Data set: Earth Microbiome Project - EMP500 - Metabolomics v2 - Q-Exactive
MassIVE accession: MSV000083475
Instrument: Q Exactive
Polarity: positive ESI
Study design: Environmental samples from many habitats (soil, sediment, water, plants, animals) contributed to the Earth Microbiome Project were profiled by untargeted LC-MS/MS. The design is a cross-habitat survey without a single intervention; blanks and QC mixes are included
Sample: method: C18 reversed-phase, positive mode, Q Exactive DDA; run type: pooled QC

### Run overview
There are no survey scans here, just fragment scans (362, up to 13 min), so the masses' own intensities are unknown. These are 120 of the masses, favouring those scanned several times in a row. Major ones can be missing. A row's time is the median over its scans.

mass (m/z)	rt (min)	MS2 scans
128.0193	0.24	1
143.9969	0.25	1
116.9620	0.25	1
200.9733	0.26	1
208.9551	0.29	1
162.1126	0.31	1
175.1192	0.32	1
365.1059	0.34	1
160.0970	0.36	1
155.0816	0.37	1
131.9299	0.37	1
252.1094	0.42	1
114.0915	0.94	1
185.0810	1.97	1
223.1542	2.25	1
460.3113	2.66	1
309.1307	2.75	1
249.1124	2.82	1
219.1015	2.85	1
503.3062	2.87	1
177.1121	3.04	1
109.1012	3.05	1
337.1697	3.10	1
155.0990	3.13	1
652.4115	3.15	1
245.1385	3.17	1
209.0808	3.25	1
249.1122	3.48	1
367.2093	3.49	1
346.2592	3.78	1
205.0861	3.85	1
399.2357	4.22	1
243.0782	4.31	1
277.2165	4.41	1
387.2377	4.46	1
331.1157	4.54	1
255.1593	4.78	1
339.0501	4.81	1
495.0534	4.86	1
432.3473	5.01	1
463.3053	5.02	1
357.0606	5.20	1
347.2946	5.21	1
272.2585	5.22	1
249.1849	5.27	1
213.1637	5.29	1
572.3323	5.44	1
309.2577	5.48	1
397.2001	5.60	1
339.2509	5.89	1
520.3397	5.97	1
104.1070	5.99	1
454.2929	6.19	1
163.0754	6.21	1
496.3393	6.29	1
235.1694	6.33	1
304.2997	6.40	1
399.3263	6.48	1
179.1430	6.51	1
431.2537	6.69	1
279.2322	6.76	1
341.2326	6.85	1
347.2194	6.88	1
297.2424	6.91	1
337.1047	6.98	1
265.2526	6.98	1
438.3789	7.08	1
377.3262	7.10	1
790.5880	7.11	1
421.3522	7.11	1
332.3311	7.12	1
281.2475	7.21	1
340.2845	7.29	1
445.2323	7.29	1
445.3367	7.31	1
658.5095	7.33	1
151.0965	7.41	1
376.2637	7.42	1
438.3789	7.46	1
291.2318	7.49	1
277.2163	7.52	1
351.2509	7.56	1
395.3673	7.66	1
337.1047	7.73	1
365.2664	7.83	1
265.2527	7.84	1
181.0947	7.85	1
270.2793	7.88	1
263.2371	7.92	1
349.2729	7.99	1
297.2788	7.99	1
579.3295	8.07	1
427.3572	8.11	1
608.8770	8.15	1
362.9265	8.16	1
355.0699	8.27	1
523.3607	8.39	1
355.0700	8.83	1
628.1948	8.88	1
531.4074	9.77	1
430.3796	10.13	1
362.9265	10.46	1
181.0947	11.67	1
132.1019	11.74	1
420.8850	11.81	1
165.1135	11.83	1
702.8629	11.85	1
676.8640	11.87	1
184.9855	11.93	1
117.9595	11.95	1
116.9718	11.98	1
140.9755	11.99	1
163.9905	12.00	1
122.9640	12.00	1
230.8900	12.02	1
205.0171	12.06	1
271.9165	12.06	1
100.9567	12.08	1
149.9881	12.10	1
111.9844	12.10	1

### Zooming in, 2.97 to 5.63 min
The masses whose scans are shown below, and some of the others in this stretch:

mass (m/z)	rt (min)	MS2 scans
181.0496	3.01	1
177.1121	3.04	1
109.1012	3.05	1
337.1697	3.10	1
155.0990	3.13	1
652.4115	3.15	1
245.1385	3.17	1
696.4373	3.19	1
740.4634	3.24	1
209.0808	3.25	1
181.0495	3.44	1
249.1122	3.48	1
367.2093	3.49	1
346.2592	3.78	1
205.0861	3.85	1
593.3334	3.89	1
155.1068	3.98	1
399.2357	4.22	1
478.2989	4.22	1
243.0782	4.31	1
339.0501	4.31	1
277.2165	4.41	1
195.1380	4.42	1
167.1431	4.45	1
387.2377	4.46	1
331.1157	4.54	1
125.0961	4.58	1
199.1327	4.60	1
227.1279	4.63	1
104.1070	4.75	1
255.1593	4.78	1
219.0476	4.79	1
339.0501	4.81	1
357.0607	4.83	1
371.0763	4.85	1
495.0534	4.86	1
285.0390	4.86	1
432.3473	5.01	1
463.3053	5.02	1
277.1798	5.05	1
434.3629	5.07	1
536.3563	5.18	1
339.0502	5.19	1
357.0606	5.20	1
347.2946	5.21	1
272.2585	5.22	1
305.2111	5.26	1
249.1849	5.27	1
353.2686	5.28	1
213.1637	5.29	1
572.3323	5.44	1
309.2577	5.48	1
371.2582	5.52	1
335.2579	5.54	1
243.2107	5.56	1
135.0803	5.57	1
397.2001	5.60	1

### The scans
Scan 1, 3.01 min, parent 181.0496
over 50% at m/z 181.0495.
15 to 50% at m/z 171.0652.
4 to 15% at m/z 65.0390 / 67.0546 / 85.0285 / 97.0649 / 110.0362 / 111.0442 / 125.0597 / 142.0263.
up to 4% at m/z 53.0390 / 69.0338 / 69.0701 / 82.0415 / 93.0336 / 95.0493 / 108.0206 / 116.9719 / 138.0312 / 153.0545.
[M+H-H2O]+ of Syringic acid (C9H10O5); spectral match. COc1cc(C(=O)O)cc(OC)c1O Regioisomers cannot be ruled out by MS2.
Annotated peaks: 181.0495: C9H9O4+ precursor; 153.0545: C8H9O3+; 142.0263: C6H6O4+•; 138.0312: C7H6O3+•; 125.0597: C7H9O2+; 111.0442: C6H7O2+; 110.0362: C6H6O2+•; 108.0206: C6H4O2+•; 97.0649: C6H9O+; 95.0493: C6H7O+; 93.0336: C6H5O+; 85.0285: C4H5O2+; 69.0338: C4H5O+; 67.0546: C5H7+; 65.0390: C5H5+

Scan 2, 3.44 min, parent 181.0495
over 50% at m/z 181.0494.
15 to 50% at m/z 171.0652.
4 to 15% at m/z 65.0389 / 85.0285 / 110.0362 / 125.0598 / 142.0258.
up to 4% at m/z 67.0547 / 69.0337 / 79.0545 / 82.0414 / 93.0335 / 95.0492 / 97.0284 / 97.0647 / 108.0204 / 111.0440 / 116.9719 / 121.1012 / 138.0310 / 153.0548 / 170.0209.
Putatively Syringic acid (C9H10O5, [M+H-H2O]+): COc1cc(C(=O)O)cc(OC)c1O.
Annotated peaks: 181.0494: C9H9O4+ precursor; 153.0548: C8H9O3+; 142.0258: C6H6O4+•; 138.0310: C7H6O3+•; 125.0598: C7H9O2+; 111.0440: C6H7O2+; 110.0362: C6H6O2+•; 97.0647: C6H9O+; 95.0492: C6H7O+; 93.0335: C6H5O+; 85.0285: C4H5O2+; 79.0545: C6H7+; 69.0337: C4H5O+; 67.0547: C5H7+; 65.0389: C5H5+

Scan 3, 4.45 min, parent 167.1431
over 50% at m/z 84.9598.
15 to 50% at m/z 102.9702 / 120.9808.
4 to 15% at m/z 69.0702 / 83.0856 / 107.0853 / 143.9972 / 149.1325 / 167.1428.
Ion formula C11H19O+; adduct and structure open. Some main peaks are unassigned, so the spectrum may be mixed.

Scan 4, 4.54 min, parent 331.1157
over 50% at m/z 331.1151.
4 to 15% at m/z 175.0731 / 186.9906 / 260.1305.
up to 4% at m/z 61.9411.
Tentative composition C16H20NaO6+. Another ion of the same compound would help confirm this.

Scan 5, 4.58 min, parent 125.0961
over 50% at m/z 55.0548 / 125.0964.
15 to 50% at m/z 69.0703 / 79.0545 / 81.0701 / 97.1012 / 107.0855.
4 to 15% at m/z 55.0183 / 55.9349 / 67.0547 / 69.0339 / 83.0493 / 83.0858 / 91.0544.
Ion C8H13O+, likely [M+H]+ of C8H12O; structure open. (p = 0.78).
Annotated peaks: 125.0964: C8H13O+ precursor; 107.0855: C8H11+; 97.1012: C7H13+; 91.0544: C7H7+; 83.0858: C6H11+; 83.0493: C5H7O+; 81.0701: C6H9+; 79.0545: C6H7+; 69.0703: C5H9+; 69.0339: C4H5O+; 67.0547: C5H7+; 55.0548: C4H7+; 55.0183: C3H3O+

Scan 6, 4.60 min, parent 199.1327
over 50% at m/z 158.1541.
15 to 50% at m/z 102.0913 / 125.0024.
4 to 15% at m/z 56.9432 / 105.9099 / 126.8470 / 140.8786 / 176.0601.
Ion formula C11H19O3+; adduct and structure open. This scan alone may not settle the call. Some main peaks are unassigned, so the spectrum may be mixed.

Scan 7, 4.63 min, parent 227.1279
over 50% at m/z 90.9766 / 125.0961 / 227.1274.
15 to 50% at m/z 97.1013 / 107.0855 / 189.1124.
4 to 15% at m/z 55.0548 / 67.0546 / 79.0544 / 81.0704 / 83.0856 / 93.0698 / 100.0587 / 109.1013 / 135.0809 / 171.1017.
Ion formula C12H19O4+; adduct and structure open. (p = 0.99).
Annotated peaks: 227.1274: C12H19O4+ precursor; 189.1124: C9H17O4+; 171.1017: C9H15O3+; 135.0809: C9H11O+; 125.0961: C8H13O+; 109.1013: C8H13+; 107.0855: C8H11+; 97.1013: C7H13+; 93.0698: C7H9+; 83.0856: C6H11+; 81.0704: C6H9+; 79.0544: C6H7+; 67.0546: C5H7+; 55.0548: C4H7+

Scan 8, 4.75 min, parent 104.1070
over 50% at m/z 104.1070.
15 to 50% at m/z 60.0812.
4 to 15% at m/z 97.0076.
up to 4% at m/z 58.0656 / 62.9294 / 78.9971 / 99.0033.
Likely Choline, C[N+](C)(C)CCO or a close isomer (C5H14NO, [M]+). (p = 0.75).
Ranked candidates for C5H14NO [M]+: Choline, C[N+](C)(C)CCO (50%); none of these (50%)
Annotated peaks: 104.1070: C5H14NO+ precursor; 60.0812: C3H10N+; 58.0656: C3H8N+

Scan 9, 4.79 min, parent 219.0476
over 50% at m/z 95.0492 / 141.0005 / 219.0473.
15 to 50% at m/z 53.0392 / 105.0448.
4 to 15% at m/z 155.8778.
Likely Diphenylsulfone, O=S(=O)(c1ccccc1)c1ccccc1 (C12H10O2S, [M+H]+). (p = 0.90). Likely class: Benzene and substituted derivatives.
Ranked candidates for C12H10O2S [M+H]+: Diphenylsulfone, O=S(=O)(c1ccccc1)c1ccccc1 (90%); none of these (10%)
Annotated peaks: 219.0473: C12H11O2S+ precursor; 141.0005: C6H5O2S+ (piece *S(=O)(=O)c1ccccc1); 95.0492: C6H7O+; 53.0392: C4H5+

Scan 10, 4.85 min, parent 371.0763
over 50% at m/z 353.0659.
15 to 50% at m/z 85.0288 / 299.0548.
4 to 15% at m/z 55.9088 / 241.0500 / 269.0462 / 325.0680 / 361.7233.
Ion formula C19H15O8+; adduct and structure open. (p = 1.00).
Annotated peaks: 353.0659: C19H13O7+; 299.0548: C16H11O6+; 241.0500: C14H9O4+; 85.0288: C4H5O2+

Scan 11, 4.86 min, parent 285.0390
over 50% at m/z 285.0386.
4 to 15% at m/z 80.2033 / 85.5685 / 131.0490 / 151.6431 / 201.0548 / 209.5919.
Ion formula C15H9O6+; adduct and structure open. This scan alone may not settle the call.

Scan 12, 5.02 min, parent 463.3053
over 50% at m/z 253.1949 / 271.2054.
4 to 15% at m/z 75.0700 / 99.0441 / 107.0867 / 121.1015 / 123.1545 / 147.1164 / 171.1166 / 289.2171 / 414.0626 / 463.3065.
Ion C27H43O6+, likely [M+H]+ of C27H42O6; structure open. (p = 0.85).
Annotated peaks: 463.3065: C27H43O6+ precursor; 289.2171: C19H29O2+; 271.2054: C19H27O+; 253.1949: C19H25+; 171.1166: C13H15+; 147.1164: C11H15+; 121.1015: C9H13+; 99.0441: C5H7O2+

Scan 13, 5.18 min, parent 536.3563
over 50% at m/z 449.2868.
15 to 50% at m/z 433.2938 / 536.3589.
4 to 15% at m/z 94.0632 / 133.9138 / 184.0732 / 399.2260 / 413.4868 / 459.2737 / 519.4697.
Tentative composition C30H50NO7+. This scan alone may not settle the call.

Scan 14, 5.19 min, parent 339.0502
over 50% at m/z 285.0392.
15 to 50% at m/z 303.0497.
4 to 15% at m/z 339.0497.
Tentative composition C18H11O7+. (p = 0.89).
Annotated peaks: 339.0497: C18H11O7+ precursor; 285.0392: C15H9O6+

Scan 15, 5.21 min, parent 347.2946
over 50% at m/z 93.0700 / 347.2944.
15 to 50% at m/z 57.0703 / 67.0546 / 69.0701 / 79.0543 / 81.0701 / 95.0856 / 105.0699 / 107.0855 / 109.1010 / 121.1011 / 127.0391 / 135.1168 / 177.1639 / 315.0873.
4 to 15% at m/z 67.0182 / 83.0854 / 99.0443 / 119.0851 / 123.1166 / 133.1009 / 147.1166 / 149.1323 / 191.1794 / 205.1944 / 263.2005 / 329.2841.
Tentatively the lipid FA 23:4 (C23H38O2, [M+H]+). (p = 0.51).
Annotated peaks: 347.2944: C23H39O2+ precursor; 329.2841: C23H37O+; 263.2005: C17H27O2+; 205.1944: C15H25+; 191.1794: C14H23+; 177.1639: C13H21+; 149.1323: C11H17+; 147.1166: C11H15+; 135.1168: C10H15+; 133.1009: C10H13+; 123.1166: C9H15+; 121.1011: C9H13+; 119.0851: C9H11+; 109.1010: C8H13+; 107.0855: C8H11+; 105.0699: C8H9+; 99.0443: C5H7O2+; 95.0856: C7H11+; 93.0700: C7H9+; 83.0854: C6H11+; 81.0701: C6H9+; 79.0543: C6H7+; 69.0701: C5H9+; 67.0546: C5H7+; 67.0182: C4H3O+; 57.0703: C4H9+

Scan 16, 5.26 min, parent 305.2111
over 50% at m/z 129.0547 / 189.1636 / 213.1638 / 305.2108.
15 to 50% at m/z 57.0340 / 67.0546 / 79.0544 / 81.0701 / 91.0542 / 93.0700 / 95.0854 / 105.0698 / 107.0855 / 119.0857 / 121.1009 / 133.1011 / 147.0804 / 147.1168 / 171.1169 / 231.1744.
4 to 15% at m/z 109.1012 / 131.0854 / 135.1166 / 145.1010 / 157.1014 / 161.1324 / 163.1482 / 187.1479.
Tentatively the lipid MG 16:4 (C19H30O4, [M+H-H2O]+). (p = 0.62).
Annotated peaks: 305.2108: C19H29O3+ precursor; 231.1744: C16H23O+; 213.1638: C16H21+; 189.1636: C14H21+; 187.1479: C14H19+; 171.1169: C13H15+; 163.1482: C12H19+; 161.1324: C12H17+; 157.1014: C12H13+; 147.1168: C11H15+; 147.0804: C10H11O+; 145.1010: C11H13+; 135.1166: C10H15+; 133.1011: C10H13+; 131.0854: C10H11+; 129.0547: C6H9O3+; 121.1009: C9H13+; 119.0857: C9H11+; 109.1012: C8H13+; 107.0855: C8H11+; 105.0698: C8H9+; 95.0854: C7H11+; 93.0700: C7H9+; 91.0542: C7H7+; 81.0701: C6H9+; 79.0544: C6H7+; 67.0546: C5H7+; 57.0340: C3H5O+

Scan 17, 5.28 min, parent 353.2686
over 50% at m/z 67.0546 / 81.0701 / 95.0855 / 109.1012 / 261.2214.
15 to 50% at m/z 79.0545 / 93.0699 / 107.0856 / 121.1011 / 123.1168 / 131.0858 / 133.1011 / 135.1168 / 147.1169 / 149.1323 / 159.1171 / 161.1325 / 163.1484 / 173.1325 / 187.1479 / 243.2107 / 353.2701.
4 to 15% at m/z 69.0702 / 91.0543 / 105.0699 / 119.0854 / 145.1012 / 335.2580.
Tentatively the lipid MG 18:3 (C21H36O4, [M+H]+). (p = 0.57).
Annotated peaks: 353.2701: C21H37O4+ precursor; 335.2580: C21H35O3+; 261.2214: C18H29O+; 243.2107: C18H27+; 187.1479: C14H19+; 173.1325: C13H17+; 163.1484: C12H19+; 161.1325: C12H17+; 159.1171: C12H15+; 149.1323: C11H17+; 147.1169: C11H15+; 145.1012: C11H13+; 135.1168: C10H15+; 133.1011: C10H13+; 131.0858: C10H11+; 123.1168: C9H15+; 121.1011: C9H13+; 119.0854: C9H11+; 109.1012: C8H13+; 107.0856: C8H11+; 105.0699: C8H9+; 95.0855: C7H11+; 93.0699: C7H9+; 91.0543: C7H7+; 81.0701: C6H9+; 79.0545: C6H7+; 69.0702: C5H9+; 67.0546: C5H7+

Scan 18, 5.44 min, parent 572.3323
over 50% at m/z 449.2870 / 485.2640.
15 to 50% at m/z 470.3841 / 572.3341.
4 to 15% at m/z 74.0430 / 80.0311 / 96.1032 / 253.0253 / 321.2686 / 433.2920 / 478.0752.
Formula candidates: C27H52NNaO8P+ 0.42.

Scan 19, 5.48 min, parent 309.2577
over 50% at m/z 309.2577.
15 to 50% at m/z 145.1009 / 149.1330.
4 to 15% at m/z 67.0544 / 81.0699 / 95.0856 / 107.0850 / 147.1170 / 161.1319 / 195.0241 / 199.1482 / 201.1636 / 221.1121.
Tentative composition C23H33+. (p = 0.58).
Annotated peaks: 309.2577: C23H33+ precursor; 201.1636: C15H21+; 199.1482: C15H19+; 161.1319: C12H17+; 149.1330: C11H17+; 147.1170: C11H15+; 145.1009: C11H13+; 107.0850: C8H11+; 95.0856: C7H11+; 81.0699: C6H9+; 67.0544: C5H7+

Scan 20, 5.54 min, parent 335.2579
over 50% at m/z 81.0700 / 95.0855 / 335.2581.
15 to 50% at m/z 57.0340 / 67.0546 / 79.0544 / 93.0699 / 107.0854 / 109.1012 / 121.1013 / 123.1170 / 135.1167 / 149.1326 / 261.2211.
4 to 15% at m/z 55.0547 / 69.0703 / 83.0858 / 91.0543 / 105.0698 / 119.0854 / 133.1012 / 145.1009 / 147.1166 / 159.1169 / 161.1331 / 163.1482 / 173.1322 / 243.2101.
Ion formula C21H35O3+; adduct and structure open. (p = 1.00).
Annotated peaks: 335.2581: C21H35O3+ precursor; 261.2211: C18H29O+; 243.2101: C18H27+; 173.1322: C13H17+; 163.1482: C12H19+; 161.1331: C12H17+; 159.1169: C12H15+; 149.1326: C11H17+; 147.1166: C11H15+; 145.1009: C11H13+; 135.1167: C10H15+; 133.1012: C10H13+; 123.1170: C9H15+; 121.1013: C9H13+; 119.0854: C9H11+; 109.1012: C8H13+; 107.0854: C8H11+; 105.0698: C8H9+; 95.0855: C7H11+; 93.0699: C7H9+; 91.0543: C7H7+; 83.0858: C6H11+; 81.0700: C6H9+; 79.0544: C6H7+; 69.0703: C5H9+; 67.0546: C5H7+; 57.0340: C3H5O+; 55.0547: C4H7+

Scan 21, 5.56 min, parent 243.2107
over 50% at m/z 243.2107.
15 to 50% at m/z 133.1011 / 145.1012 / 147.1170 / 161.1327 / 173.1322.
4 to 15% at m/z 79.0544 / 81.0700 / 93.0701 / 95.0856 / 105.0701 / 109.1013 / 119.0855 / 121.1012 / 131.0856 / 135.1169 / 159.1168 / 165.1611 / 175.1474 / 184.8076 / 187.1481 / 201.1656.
Ion formula C18H27+; adduct and structure open. (p = 1.00).
Annotated peaks: 243.2107: C18H27+ precursor; 187.1481: C14H19+; 175.1474: C13H19+; 173.1322: C13H17+; 161.1327: C12H17+; 159.1168: C12H15+; 147.1170: C11H15+; 145.1012: C11H13+; 135.1169: C10H15+; 133.1011: C10H13+; 131.0856: C10H11+; 121.1012: C9H13+; 119.0855: C9H11+; 109.1013: C8H13+; 105.0701: C8H9+; 95.0856: C7H11+; 93.0701: C7H9+; 81.0700: C6H9+; 79.0544: C6H7+

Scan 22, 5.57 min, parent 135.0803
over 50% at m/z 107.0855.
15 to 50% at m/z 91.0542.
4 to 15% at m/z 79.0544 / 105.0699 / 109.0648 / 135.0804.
Ion formula C9H11O+; adduct and structure open. (p = 1.00). Likely class: Benzene and substituted derivatives.
Annotated peaks: 135.0804: C9H11O+ precursor; 109.0648: C7H9O+; 107.0855: C8H11+; 105.0699: C8H9+; 91.0542: C7H7+; 79.0544: C6H7+

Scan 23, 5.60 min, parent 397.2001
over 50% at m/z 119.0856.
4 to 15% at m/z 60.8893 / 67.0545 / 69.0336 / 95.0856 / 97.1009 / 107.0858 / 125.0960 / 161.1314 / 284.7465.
Small ions: 125.0960 C8H13O+, 119.0856 C9H11+, 107.0858 C8H11+, 97.1009 C7H13+, 95.0856 C7H11+, 69.0336 C4H5O+, 67.0545 C5H7+. Formula candidates: C24H29O5+ 0.37.

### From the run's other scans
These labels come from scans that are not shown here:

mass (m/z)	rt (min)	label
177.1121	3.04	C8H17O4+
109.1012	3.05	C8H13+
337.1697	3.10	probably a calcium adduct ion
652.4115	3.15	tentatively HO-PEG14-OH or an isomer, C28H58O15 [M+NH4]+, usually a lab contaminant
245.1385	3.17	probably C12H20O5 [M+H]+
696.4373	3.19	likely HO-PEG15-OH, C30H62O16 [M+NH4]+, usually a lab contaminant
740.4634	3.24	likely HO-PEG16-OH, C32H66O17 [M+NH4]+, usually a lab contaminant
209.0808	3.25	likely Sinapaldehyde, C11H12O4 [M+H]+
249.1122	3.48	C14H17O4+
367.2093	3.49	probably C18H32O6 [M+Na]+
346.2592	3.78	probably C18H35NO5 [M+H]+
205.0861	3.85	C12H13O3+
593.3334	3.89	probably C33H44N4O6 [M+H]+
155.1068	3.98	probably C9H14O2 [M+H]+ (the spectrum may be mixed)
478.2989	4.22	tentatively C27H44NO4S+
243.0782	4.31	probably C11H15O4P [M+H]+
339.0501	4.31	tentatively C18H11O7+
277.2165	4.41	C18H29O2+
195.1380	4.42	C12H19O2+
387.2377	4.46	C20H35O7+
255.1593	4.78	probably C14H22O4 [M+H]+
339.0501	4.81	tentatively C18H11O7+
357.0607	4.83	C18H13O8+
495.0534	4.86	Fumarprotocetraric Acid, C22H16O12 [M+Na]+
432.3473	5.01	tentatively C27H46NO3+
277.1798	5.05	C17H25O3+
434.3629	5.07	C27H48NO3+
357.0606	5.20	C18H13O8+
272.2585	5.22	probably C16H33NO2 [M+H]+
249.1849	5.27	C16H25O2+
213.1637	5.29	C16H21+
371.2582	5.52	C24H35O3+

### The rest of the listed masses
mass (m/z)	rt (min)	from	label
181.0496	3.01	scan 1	putatively Syringic acid, C9H10O5 [M+H-H2O]+
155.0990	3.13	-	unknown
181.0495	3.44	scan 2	putatively Syringic acid, C9H10O5 [M+H-H2O]+
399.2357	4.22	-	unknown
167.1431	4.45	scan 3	probably C11H19O+ (the spectrum may be mixed)
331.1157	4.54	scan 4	tentatively C16H20NaO6+
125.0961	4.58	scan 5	probably C8H12O [M+H]+
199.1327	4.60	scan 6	probably C11H19O3+ (the spectrum may be mixed)
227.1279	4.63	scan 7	C12H19O4+
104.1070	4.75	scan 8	likely Choline or an isomer, C5H14NO [M]+
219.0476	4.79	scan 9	likely Diphenylsulfone, C12H10O2S [M+H]+, usually a lab contaminant
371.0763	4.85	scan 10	C19H15O8+
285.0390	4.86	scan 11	probably C15H9O6+
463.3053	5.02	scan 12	probably C27H42O6 [M+H]+
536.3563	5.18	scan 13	tentatively C30H50NO7+
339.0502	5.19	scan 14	tentatively C18H11O7+
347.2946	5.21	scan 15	tentatively FA 23:4, C23H38O2 [M+H]+
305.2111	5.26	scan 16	tentatively MG 16:4, C19H30O4 [M+H-H2O]+
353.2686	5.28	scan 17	tentatively MG 18:3, C21H36O4 [M+H]+
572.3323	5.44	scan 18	unknown
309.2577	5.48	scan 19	tentatively C23H33+
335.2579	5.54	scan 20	C21H35O3+
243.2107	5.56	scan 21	C18H27+
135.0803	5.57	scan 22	C9H11O+
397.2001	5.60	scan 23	unknown